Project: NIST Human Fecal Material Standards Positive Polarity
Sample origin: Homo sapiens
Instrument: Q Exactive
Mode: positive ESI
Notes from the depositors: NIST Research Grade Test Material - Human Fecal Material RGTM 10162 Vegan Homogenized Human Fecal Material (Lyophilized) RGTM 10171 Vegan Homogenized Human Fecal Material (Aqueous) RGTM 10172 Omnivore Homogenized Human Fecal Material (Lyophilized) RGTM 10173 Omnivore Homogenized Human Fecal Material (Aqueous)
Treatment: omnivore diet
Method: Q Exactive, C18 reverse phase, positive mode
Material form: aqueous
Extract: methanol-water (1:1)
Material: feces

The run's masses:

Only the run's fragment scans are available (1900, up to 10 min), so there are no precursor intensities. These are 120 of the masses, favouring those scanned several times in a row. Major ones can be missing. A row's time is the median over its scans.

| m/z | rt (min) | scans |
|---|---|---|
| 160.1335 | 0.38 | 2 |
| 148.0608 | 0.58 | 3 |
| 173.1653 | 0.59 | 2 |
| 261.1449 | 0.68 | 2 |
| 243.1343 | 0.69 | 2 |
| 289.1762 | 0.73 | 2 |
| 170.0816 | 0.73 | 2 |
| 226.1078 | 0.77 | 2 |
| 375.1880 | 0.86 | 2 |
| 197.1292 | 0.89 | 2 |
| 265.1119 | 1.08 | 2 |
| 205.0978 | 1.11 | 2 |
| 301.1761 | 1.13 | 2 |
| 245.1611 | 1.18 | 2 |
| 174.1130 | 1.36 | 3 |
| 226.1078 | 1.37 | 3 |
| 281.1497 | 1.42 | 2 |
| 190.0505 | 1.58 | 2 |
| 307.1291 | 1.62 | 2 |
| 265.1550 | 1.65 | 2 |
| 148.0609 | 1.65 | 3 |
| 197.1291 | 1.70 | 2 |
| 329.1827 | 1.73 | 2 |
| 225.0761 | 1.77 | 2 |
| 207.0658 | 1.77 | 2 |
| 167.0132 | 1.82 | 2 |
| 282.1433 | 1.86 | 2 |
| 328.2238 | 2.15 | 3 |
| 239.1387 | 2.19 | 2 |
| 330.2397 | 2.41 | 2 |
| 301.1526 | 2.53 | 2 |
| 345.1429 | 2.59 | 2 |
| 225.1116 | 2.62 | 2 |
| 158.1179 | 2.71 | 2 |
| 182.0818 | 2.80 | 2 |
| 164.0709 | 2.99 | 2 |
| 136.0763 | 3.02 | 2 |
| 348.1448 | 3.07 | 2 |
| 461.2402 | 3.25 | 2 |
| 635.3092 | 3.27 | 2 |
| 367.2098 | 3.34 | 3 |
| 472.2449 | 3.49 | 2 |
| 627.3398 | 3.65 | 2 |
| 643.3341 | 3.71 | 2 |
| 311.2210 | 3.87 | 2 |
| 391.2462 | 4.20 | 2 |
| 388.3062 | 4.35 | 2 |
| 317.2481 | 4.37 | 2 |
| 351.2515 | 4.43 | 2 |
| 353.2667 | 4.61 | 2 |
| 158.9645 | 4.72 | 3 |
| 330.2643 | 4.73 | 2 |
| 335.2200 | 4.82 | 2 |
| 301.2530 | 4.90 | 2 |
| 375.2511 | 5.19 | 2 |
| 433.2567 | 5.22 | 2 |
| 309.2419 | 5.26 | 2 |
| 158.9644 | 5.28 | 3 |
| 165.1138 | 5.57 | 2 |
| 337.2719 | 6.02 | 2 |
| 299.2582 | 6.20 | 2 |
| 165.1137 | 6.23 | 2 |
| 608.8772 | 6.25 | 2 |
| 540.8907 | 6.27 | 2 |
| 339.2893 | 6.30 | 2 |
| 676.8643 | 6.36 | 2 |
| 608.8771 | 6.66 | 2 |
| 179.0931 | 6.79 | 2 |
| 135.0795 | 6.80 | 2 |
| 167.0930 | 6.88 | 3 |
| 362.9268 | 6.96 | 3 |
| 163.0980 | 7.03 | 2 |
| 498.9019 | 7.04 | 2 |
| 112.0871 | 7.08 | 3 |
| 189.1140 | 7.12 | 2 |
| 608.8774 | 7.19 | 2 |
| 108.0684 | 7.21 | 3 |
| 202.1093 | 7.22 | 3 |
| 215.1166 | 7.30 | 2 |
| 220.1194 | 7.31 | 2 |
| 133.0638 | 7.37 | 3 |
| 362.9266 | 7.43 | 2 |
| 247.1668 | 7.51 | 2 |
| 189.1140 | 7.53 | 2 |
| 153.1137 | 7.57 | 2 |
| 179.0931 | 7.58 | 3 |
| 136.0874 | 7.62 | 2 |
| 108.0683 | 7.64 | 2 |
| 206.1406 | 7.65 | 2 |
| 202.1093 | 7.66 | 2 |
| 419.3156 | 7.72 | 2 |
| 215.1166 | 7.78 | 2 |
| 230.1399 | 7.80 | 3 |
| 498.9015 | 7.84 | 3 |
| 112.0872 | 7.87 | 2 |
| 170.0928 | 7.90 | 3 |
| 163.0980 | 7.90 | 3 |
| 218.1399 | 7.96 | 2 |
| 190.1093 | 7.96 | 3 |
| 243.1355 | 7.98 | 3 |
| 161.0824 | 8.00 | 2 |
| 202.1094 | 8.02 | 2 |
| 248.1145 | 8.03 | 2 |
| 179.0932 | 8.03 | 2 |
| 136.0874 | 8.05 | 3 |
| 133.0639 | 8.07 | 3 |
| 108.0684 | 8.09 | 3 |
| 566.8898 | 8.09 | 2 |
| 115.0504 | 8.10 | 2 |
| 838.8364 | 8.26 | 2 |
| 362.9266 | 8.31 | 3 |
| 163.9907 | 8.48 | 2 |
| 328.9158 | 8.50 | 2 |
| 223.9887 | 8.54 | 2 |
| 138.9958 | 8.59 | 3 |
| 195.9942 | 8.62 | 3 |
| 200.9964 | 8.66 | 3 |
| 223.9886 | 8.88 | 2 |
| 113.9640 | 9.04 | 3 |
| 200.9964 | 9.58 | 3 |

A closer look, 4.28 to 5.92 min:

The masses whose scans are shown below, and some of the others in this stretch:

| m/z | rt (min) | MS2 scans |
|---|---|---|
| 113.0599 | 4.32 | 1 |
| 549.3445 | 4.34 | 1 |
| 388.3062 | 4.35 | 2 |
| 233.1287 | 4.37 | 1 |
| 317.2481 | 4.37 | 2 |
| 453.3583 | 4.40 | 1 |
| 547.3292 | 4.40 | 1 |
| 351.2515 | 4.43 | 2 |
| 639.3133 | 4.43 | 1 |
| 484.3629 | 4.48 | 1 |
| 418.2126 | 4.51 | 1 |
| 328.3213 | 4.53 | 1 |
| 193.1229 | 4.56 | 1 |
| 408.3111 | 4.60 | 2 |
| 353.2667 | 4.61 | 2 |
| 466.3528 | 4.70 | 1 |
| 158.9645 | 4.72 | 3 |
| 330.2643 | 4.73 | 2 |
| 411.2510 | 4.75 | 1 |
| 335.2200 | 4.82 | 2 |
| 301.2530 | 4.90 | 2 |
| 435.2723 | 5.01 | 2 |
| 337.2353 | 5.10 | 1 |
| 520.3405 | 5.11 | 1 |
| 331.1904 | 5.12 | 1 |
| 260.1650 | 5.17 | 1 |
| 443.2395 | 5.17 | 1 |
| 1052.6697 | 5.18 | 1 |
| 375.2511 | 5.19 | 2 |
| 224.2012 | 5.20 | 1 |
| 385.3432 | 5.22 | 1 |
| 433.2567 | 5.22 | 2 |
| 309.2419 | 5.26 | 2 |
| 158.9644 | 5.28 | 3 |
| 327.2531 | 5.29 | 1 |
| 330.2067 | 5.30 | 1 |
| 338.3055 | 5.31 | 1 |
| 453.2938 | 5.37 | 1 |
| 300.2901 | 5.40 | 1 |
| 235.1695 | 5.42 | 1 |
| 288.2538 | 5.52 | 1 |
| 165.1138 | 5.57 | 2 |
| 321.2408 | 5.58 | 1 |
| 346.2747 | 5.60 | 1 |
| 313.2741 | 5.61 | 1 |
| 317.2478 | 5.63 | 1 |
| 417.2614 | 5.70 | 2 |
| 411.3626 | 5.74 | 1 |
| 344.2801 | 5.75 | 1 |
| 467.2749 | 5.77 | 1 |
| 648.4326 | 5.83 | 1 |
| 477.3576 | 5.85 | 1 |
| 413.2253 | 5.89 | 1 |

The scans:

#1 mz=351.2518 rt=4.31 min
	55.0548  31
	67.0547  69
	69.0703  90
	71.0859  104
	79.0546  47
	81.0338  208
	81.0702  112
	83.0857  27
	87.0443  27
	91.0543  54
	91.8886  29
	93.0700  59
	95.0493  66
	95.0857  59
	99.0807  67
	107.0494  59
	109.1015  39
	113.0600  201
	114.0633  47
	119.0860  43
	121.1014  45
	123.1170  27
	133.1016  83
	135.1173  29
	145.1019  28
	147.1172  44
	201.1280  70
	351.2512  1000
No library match. No confident formula. Small ions: 147.1172 C11H15+, 145.1019 C11H13+, 135.1173 C10H15+, 133.1016 C10H13+, 123.1170 C9H15+, 121.1014 C9H13+, 119.0860 C9H11+, 113.0600 C6H9O2+, 109.1015 C8H13+, 107.0494 C7H7O+, 99.0807 C6H11O+, 95.0857 C7H11+, 95.0493 C6H7O+, 93.0700 C7H9+, 91.0543 C7H7+, 87.0443 C4H7O2+, 83.0857 C6H11+, 81.0702 C6H9+, 81.0338 C5H5O+, 79.0546 C6H7+, 71.0859 C5H11+, 69.0703 C5H9+, 67.0547 C5H7+, 55.0548 C4H7+. Possible markers: 91.0543 (benzyl or tropylium).

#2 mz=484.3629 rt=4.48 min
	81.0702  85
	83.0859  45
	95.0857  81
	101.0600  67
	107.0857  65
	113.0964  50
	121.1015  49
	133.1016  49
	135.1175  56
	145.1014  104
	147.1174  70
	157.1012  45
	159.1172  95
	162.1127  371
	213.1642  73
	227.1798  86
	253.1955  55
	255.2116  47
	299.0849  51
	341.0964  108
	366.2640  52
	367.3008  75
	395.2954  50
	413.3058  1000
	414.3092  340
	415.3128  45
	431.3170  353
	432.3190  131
Composition C27H50NO6+; not identified further.
Peaks: 81.0702 C6H9+; 83.0859 C6H11+; 95.0857 C7H11+; 101.0600 C5H9O2+; 107.0857 C8H11+; 113.0964 C7H13O+; 121.1015 C9H13+; 133.1016 C10H13+; 135.1175 C10H15+; 145.1014 C11H13+; 147.1174 C11H15+; 157.1012 C12H13+; 159.1172 C12H15+; 162.1127 C7H16NO3+; 213.1642 C16H21+; 227.1798 C17H23+; 253.1955 C19H25+; 255.2116 C19H27+; 366.2640 C21H36NO4+; 367.3008 C26H39O+; 395.2954 C27H39O2+; 413.3058 C27H41O3+; 431.3170 C27H43O4+ loss of 2 H2O + NH3

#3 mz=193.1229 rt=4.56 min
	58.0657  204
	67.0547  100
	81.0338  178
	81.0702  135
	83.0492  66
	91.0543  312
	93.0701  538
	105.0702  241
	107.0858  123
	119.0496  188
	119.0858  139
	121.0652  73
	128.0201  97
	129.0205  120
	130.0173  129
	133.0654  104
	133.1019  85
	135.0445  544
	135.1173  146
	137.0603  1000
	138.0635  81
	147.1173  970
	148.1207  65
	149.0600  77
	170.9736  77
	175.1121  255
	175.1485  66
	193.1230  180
Composition C12H17O2+; not identified further.
Peaks: 67.0547 C5H7+; 81.0338 C5H5O+; 81.0702 C6H9+; 83.0492 C5H7O+; 91.0543 C7H7+; 93.0701 C7H9+; 105.0702 C8H9+ loss of C4H8O2; 107.0858 C8H11+ loss of C4H6O2; 119.0496 C8H7O+ loss of C4H10O; 119.0858 C9H11+ loss of C3H6O2; 121.0652 C8H9O+ loss of C4H8O; 133.0654 C9H9O+ loss of C3H8O; 133.1019 C10H13+ loss of C2H4O2; 135.0445 C8H7O2+ loss of C4H10; 135.1173 C10H15+ loss of C2H2O2; 137.0603 C8H9O2+ loss of C4H8; 147.1173 C11H15+ loss of CH2O2; 149.0600 C9H9O2+ loss of C3H8; 175.1121 C12H15O+ loss of H2O; 193.1230 precursor

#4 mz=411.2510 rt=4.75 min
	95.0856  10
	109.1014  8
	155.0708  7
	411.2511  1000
C24H36NaO4+; most likely C24H36O4 as [M+Na]+. No structure assigned. Class: Steroids and steroid derivatives. This ion alone may not settle the call.
Peaks: 95.0856 C7H11+; 109.1014 C8H13+; 155.0708 C8H11O3+; 411.2511 precursor

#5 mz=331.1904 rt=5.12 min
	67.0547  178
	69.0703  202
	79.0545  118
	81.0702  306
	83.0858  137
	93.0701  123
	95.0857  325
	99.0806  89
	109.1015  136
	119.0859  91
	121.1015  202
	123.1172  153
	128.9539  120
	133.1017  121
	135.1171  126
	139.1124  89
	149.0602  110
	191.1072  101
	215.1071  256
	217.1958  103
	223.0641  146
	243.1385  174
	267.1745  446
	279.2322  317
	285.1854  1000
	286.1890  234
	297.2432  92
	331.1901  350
Composition C20H27O4+; not identified further.
Peaks: 67.0547 C5H7+; 69.0703 C5H9+; 79.0545 C6H7+; 81.0702 C6H9+; 83.0858 C6H11+; 93.0701 C7H9+; 95.0857 C7H11+; 99.0806 C6H11O+; 109.1015 C8H13+; 119.0859 C9H11+; 121.1015 C9H13+; 123.1172 C9H15+; 133.1017 C10H13+; 135.1171 C10H15+; 139.1124 C9H15O+; 149.0602 C9H9O2+; 191.1072 C12H15O2+; 215.1071 C14H15O2+; 217.1958 C16H25+; 243.1385 C16H19O2+ loss of C4H8O2; 267.1745 C19H23O+ loss of CH2O2 + H2O; 285.1854 C19H25O2+ loss of CH2O2; 331.1901 precursor

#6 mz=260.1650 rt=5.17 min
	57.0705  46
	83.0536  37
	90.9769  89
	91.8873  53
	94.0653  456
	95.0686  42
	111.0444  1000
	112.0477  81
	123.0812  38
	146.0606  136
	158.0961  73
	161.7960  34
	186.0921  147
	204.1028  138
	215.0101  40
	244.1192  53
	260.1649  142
C16H22NO2+; most likely C16H21NO2 as [M+H]+. No structure assigned. Class: Benzene and substituted derivatives.
Peaks: 57.0705 C4H9+; 94.0653 C6H8N+; 111.0444 C6H7O2+; 146.0606 C9H8NO+; 158.0961 C11H12N+; 186.0921 C12H12NO+ loss of C4H10O; 204.1028 C12H14NO2+ loss of C4H8; 260.1649 precursor

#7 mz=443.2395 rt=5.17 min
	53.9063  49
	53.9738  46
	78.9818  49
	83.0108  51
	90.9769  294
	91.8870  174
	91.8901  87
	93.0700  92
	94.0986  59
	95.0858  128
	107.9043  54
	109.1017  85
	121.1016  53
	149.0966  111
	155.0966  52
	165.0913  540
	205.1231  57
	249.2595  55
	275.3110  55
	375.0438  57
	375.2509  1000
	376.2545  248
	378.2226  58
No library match. Candidate ion formulas, none certain: C21H35N2O8+, score 0.19. Small ions: 149.0966 C10H13O+, 121.1016 C9H13+, 109.1017 C8H13+, 95.0858 C7H11+, 93.0700 C7H9+.

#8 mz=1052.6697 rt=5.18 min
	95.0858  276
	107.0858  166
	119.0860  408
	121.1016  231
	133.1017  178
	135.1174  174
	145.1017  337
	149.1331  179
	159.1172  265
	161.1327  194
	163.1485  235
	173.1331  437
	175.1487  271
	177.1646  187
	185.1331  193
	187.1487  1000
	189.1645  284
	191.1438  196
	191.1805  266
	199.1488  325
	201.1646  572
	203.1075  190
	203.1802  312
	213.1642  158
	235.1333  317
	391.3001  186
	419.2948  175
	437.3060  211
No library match. No confident formula. Small ions: 173.1331 C13H17+, 163.1485 C12H19+, 161.1327 C12H17+, 159.1172 C12H15+, 149.1331 C11H17+, 145.1017 C11H13+, 135.1174 C10H15+, 133.1017 C10H13+, 121.1016 C9H13+, 119.0860 C9H11+, 107.0858 C8H11+, 95.0858 C7H11+.

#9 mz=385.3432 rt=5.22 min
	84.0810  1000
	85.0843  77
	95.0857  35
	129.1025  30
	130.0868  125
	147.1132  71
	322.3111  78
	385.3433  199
C22H45N2O3+; most likely C22H44N2O3 as [M+H]+. No structure assigned.
Chance of each structure for C22H44N2O3 [M+H]+: 2-amino-6-(hexadecanoylamino)hexanoic acid, CCCCCCCCCCCCCCCC(=O)NCCCCC(N)C(=O)O (0.18); Lys-C16:0, CCCCCCCCCCCCCCCC(=O)NC(CCCCN)C(=O)O (0.12); none of these (0.70)
Peaks: 84.0810 C5H10N+; 130.0868 C6H12NO2+; 147.1132 C6H15N2O2+; 322.3111 C21H40NO+ loss of CH5NO2; 385.3433 precursor

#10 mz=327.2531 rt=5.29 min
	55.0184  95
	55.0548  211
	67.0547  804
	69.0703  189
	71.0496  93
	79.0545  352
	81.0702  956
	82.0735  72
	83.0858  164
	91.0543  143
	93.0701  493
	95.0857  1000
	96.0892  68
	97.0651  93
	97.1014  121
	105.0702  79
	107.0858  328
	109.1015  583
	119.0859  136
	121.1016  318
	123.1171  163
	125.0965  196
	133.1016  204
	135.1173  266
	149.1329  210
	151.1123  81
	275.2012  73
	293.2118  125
C19H35O4+; most likely C19H34O4 as [M+H]+. No structure assigned.
Peaks: 55.0184 C3H3O+; 55.0548 C4H7+; 67.0547 C5H7+; 69.0703 C5H9+; 71.0496 C4H7O+; 79.0545 C6H7+; 81.0702 C6H9+; 83.0858 C6H11+; 91.0543 C7H7+; 93.0701 C7H9+; 95.0857 C7H11+; 97.0651 C6H9O+; 97.1014 C7H13+; 105.0702 C8H9+; 107.0858 C8H11+; 109.1015 C8H13+; 119.0859 C9H11+; 121.1016 C9H13+; 123.1171 C9H15+; 125.0965 C8H13O+; 133.1016 C10H13+; 135.1173 C10H15+; 149.1329 C11H17+; 151.1123 C10H15O+; 275.2012 C18H27O2+; 293.2118 C18H29O3+

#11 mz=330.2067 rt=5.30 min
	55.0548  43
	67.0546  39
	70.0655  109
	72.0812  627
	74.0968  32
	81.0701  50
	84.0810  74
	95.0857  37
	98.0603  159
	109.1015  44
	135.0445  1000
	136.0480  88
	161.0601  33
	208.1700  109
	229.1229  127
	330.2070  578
Composition C20H28NO3+; not identified further.
Peaks: 55.0548 C4H7+; 70.0655 C4H8N+; 72.0812 C4H10N+; 81.0701 C6H9+; 84.0810 C5H10N+; 98.0603 C5H8NO+; 109.1015 C8H13+; 135.0445 C8H7O2+; 208.1700 C13H22NO+; 229.1229 C15H17O2+; 330.2070 precursor

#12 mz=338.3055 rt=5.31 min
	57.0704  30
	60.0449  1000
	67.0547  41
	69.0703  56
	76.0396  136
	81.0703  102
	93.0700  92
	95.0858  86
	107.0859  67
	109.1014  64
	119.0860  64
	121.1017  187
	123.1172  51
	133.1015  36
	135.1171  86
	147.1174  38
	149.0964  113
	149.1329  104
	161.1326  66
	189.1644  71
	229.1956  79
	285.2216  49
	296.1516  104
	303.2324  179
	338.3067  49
Composition C21H40NO2+; not identified further.
Peaks: 60.0449 C2H6NO+; 67.0547 C5H7+; 69.0703 C5H9+; 76.0396 C2H6NO2+; 81.0703 C6H9+; 93.0700 C7H9+; 95.0858 C7H11+; 107.0859 C8H11+; 109.1014 C8H13+; 119.0860 C9H11+; 121.1017 C9H13+; 123.1172 C9H15+; 135.1171 C10H15+; 149.0964 C10H13O+; 149.1329 C11H17+; 161.1326 C12H17+; 338.3067 precursor

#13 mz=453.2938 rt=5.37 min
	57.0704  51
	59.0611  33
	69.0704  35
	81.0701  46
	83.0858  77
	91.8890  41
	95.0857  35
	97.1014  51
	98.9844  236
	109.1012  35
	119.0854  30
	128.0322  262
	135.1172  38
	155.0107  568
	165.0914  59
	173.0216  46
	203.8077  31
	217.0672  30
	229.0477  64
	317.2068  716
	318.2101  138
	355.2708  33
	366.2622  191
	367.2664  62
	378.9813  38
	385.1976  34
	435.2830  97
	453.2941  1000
C22H42N2NaO6+; most likely C22H42N2O6 as [M+Na]+. No structure assigned.
Chance of each structure for C22H42N2O6 [M+Na]+: N-3-hydroxy-13-methyl-hexadecanoyl glycyl-serine, CC(C)CCCCCCCCCCCC(O)CC(=O)NCC(=O)NC(CO)C(=O)O (0.05); CCCCCCCCCCCCCCCC(=O)NC(CO)C(=O)NC(CO)C(=O)O (in silico) (0.04); CCCC(C)CCCCCCCCCC(O)CC(=O)NCC(=O)NC(CO)C(=O)O (0.03); none of these (0.88)
Peaks: 57.0704 C4H9+; 59.0611 C2H7N2+; 69.0704 C5H9+; 81.0701 C6H9+; 83.0858 C6H11+; 95.0857 C7H11+; 97.1014 C7H13+; 109.1012 C8H13+; 119.0854 C9H11+; 128.0322 C3H7NNaO3+; 135.1172 C10H15+; 165.0914 C10H13O2+; 317.2068 C15H29N2O5+; 366.2622 C19H37NNaO4+ loss of C3H5NO2; 435.2830 C22H40N2NaO5+ loss of H2O; 453.2941 precursor

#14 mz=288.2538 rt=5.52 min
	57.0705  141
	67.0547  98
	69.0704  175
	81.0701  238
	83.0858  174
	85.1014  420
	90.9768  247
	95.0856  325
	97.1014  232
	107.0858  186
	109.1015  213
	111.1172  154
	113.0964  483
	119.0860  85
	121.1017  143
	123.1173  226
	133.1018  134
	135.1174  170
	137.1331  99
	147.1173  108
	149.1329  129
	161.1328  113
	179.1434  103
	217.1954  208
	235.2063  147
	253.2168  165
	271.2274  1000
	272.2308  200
Composition C16H34NO3+; not identified further.
Peaks: 57.0705 C4H9+; 67.0547 C5H7+; 69.0704 C5H9+; 81.0701 C6H9+; 83.0858 C6H11+; 85.1014 C6H13+; 95.0856 C7H11+; 97.1014 C7H13+; 107.0858 C8H11+; 109.1015 C8H13+; 111.1172 C8H15+; 113.0964 C7H13O+; 119.0860 C9H11+; 121.1017 C9H13+; 123.1173 C9H15+; 133.1018 C10H13+; 135.1174 C10H15+; 137.1331 C10H17+; 147.1173 C11H15+; 149.1329 C11H17+; 217.1954 C16H25+; 235.2063 C16H27O+ loss of 2 H2O + NH3; 253.2168 C16H29O2+ loss of H2O + NH3; 271.2274 C16H31O3+ loss of NH3

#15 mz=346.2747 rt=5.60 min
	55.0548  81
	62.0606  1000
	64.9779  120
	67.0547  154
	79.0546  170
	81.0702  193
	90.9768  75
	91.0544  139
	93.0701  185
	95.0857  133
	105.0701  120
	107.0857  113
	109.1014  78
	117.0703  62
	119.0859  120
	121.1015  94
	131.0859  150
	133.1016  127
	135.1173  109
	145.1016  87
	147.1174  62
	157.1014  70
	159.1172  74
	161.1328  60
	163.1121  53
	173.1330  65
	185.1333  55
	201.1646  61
Level 3: NAE 20:5 | C22H35NO2 | [M+H]+. Double-bond position and branching are not determined.
Peaks: 55.0548 C4H7+; 62.0606 C2H8NO+; 67.0547 C5H7+; 79.0546 C6H7+; 81.0702 C6H9+; 91.0544 C7H7+; 93.0701 C7H9+; 95.0857 C7H11+; 105.0701 C8H9+; 107.0857 C8H11+; 109.1014 C8H13+; 117.0703 C9H9+; 119.0859 C9H11+; 121.1015 C9H13+; 131.0859 C10H11+; 133.1016 C10H13+; 135.1173 C10H15+; 145.1016 C11H13+; 147.1174 C11H15+; 157.1014 C12H13+; 159.1172 C12H15+; 161.1328 C12H17+; 163.1121 C11H15O+; 173.1330 C13H17+; 185.1333 C14H17+; 201.1646 C15H21+

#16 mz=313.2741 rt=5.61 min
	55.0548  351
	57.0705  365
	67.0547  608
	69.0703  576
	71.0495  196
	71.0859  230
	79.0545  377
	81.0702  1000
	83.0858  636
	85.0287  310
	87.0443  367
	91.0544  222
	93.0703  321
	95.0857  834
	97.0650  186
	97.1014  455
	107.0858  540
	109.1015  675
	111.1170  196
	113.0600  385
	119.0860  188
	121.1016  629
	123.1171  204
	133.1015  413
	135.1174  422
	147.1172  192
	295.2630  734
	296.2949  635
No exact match. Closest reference: FA 18:1 ([M+H]+ 283.2632), shifted by +30.0106 (+CH2O). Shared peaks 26, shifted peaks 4. Likely C19H36O3, observed as [M+H]+. Treat the relationship as a lead only.
Peaks: 55.0548 C4H7+; 57.0705 C4H9+; 67.0547 C5H7+; 69.0703 C5H9+; 71.0495 C4H7O+; 71.0859 C5H11+; 79.0545 C6H7+; 81.0702 C6H9+; 83.0858 C6H11+; 87.0443 C4H7O2+; 91.0544 C7H7+; 93.0703 C7H9+; 95.0857 C7H11+; 97.0650 C6H9O+; 97.1014 C7H13+; 107.0858 C8H11+; 109.1015 C8H13+; 111.1170 C8H15+; 119.0860 C9H11+; 121.1016 C9H13+; 123.1171 C9H15+; 133.1015 C10H13+; 135.1174 C10H15+; 295.2630 C19H35O2+ loss of H2O

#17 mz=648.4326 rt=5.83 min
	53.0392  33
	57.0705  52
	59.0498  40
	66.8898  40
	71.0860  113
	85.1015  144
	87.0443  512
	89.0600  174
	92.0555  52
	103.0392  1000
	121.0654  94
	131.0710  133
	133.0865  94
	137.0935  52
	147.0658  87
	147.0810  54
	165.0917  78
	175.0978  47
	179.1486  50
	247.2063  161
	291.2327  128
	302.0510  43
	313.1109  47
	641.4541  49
C33H62NO11+; most likely C33H58O11 as [M+NH4]+. No structure assigned.
Chance of each structure for C33H58O11 [M+NH4]+: CCCCCCCCCc1ccc(OCCOCCOCCOCCOCCOCCOCCOCCOCC(=O)O)cc1 (in silico) (0.11); CCC(C)CCC(CC)c1ccc(OCCOCCOCCOCCOCCOCCOCCOCCOCC(=O)O)cc1 (0.05); none of these (0.84)
Peaks: 57.0705 C4H9+; 59.0498 C3H7O+; 71.0860 C5H11+; 85.1015 C6H13+; 87.0443 C4H7O2+; 89.0600 C4H9O2+; 103.0392 C4H7O3+; 121.0654 C8H9O+; 131.0710 C6H11O3+; 133.0865 C6H13O3+; 147.0658 C6H11O4+; 147.0810 C10H11O+; 165.0917 C10H13O2+; 175.0978 C8H15O4+; 247.2063 C17H27O+; 291.2327 C19H31O2+; 302.0510 C11H12NO9+

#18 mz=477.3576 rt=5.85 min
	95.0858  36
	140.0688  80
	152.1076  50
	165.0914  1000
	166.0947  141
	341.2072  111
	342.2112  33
C29H49O5+; most likely C29H48O5 as [M+H]+. No structure assigned.
Chance of each structure for C29H48O5 [M+H]+: Cc1c(C)c2c(c(C)c1O)CCC(C)(CCCC(C)CCCC(C)(O)CCCC(C)C(=O)O)O2 (in silico) (0.15); CC1=C(C)C(=O)C(CCC(C)(O)CCCC(C)CCCC(C)CCCC(C)C(=O)O)=C(C)C1=O (0.07); none of these (0.78)
Peaks: 165.0914 C10H13O2+

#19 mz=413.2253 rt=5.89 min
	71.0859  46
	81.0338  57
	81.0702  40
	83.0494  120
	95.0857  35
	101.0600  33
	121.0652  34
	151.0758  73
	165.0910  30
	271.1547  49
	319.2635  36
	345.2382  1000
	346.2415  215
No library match. No confident formula. Small ions: 83.0494 C5H7O+, 81.0338 C5H5O+.

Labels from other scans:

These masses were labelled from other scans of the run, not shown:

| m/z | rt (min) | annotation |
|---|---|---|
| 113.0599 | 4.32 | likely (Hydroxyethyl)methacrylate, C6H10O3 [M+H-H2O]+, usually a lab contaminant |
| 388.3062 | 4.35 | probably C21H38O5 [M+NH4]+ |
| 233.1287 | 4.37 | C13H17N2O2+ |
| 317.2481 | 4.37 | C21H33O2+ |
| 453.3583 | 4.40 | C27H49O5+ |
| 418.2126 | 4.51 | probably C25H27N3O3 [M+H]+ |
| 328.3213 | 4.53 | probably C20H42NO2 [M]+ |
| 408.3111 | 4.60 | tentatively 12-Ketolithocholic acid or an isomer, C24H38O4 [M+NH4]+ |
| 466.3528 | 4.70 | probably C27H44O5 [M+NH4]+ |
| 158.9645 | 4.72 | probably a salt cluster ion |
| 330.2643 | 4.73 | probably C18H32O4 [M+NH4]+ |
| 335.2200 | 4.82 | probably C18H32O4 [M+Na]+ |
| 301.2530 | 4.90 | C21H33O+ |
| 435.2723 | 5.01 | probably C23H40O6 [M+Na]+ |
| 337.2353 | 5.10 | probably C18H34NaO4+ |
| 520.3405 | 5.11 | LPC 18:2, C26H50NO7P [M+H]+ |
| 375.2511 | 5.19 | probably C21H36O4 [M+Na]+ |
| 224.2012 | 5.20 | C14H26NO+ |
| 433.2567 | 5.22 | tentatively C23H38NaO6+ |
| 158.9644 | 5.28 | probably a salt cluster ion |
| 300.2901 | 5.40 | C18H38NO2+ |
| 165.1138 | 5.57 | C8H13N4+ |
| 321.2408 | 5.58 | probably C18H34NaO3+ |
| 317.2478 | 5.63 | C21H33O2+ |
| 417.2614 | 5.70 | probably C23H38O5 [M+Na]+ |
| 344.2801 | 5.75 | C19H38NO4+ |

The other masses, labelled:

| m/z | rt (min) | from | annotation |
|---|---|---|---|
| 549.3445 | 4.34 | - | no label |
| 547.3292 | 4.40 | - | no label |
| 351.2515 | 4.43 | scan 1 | no label |
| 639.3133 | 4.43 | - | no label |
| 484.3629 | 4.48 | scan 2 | C27H50NO6+ |
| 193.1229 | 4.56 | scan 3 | C12H17O2+ |
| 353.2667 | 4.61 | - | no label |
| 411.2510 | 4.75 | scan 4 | probably C24H36O4 [M+Na]+ |
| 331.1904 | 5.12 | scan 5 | C20H27O4+ |
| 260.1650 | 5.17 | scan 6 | probably C16H21NO2 [M+H]+ |
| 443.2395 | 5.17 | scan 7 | no label |
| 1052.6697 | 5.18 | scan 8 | no label |
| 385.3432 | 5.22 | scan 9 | probably C22H44N2O3 [M+H]+ |
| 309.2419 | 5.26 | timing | probably [M+H-H2O]+ of the molecule that gives 327.2531 (C19H34O4) |
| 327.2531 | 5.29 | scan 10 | probably C19H34O4 [M+H]+ |
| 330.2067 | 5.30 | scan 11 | C20H28NO3+ |
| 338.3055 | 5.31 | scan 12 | C21H40NO2+ |
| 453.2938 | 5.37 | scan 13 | probably C22H42N2O6 [M+Na]+ |
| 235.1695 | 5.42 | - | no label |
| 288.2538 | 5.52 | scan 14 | C16H34NO3+ |
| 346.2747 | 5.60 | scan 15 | NAE 20:5, C22H35NO2 [M+H]+ |
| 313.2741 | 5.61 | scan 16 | probably C19H36O3 [M+H]+ |
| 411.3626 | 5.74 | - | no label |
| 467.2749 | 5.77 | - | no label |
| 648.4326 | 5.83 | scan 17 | probably C33H58O11 [M+NH4]+ |
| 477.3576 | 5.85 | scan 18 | probably C29H48O5 [M+H]+ |
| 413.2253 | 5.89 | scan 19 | no label |

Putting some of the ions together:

- At 5.29 min, 2 masses probably come from one molecule, C19H34O4: 327.2531 [M+H]+ and 309.2419 [M+H-H2O]+.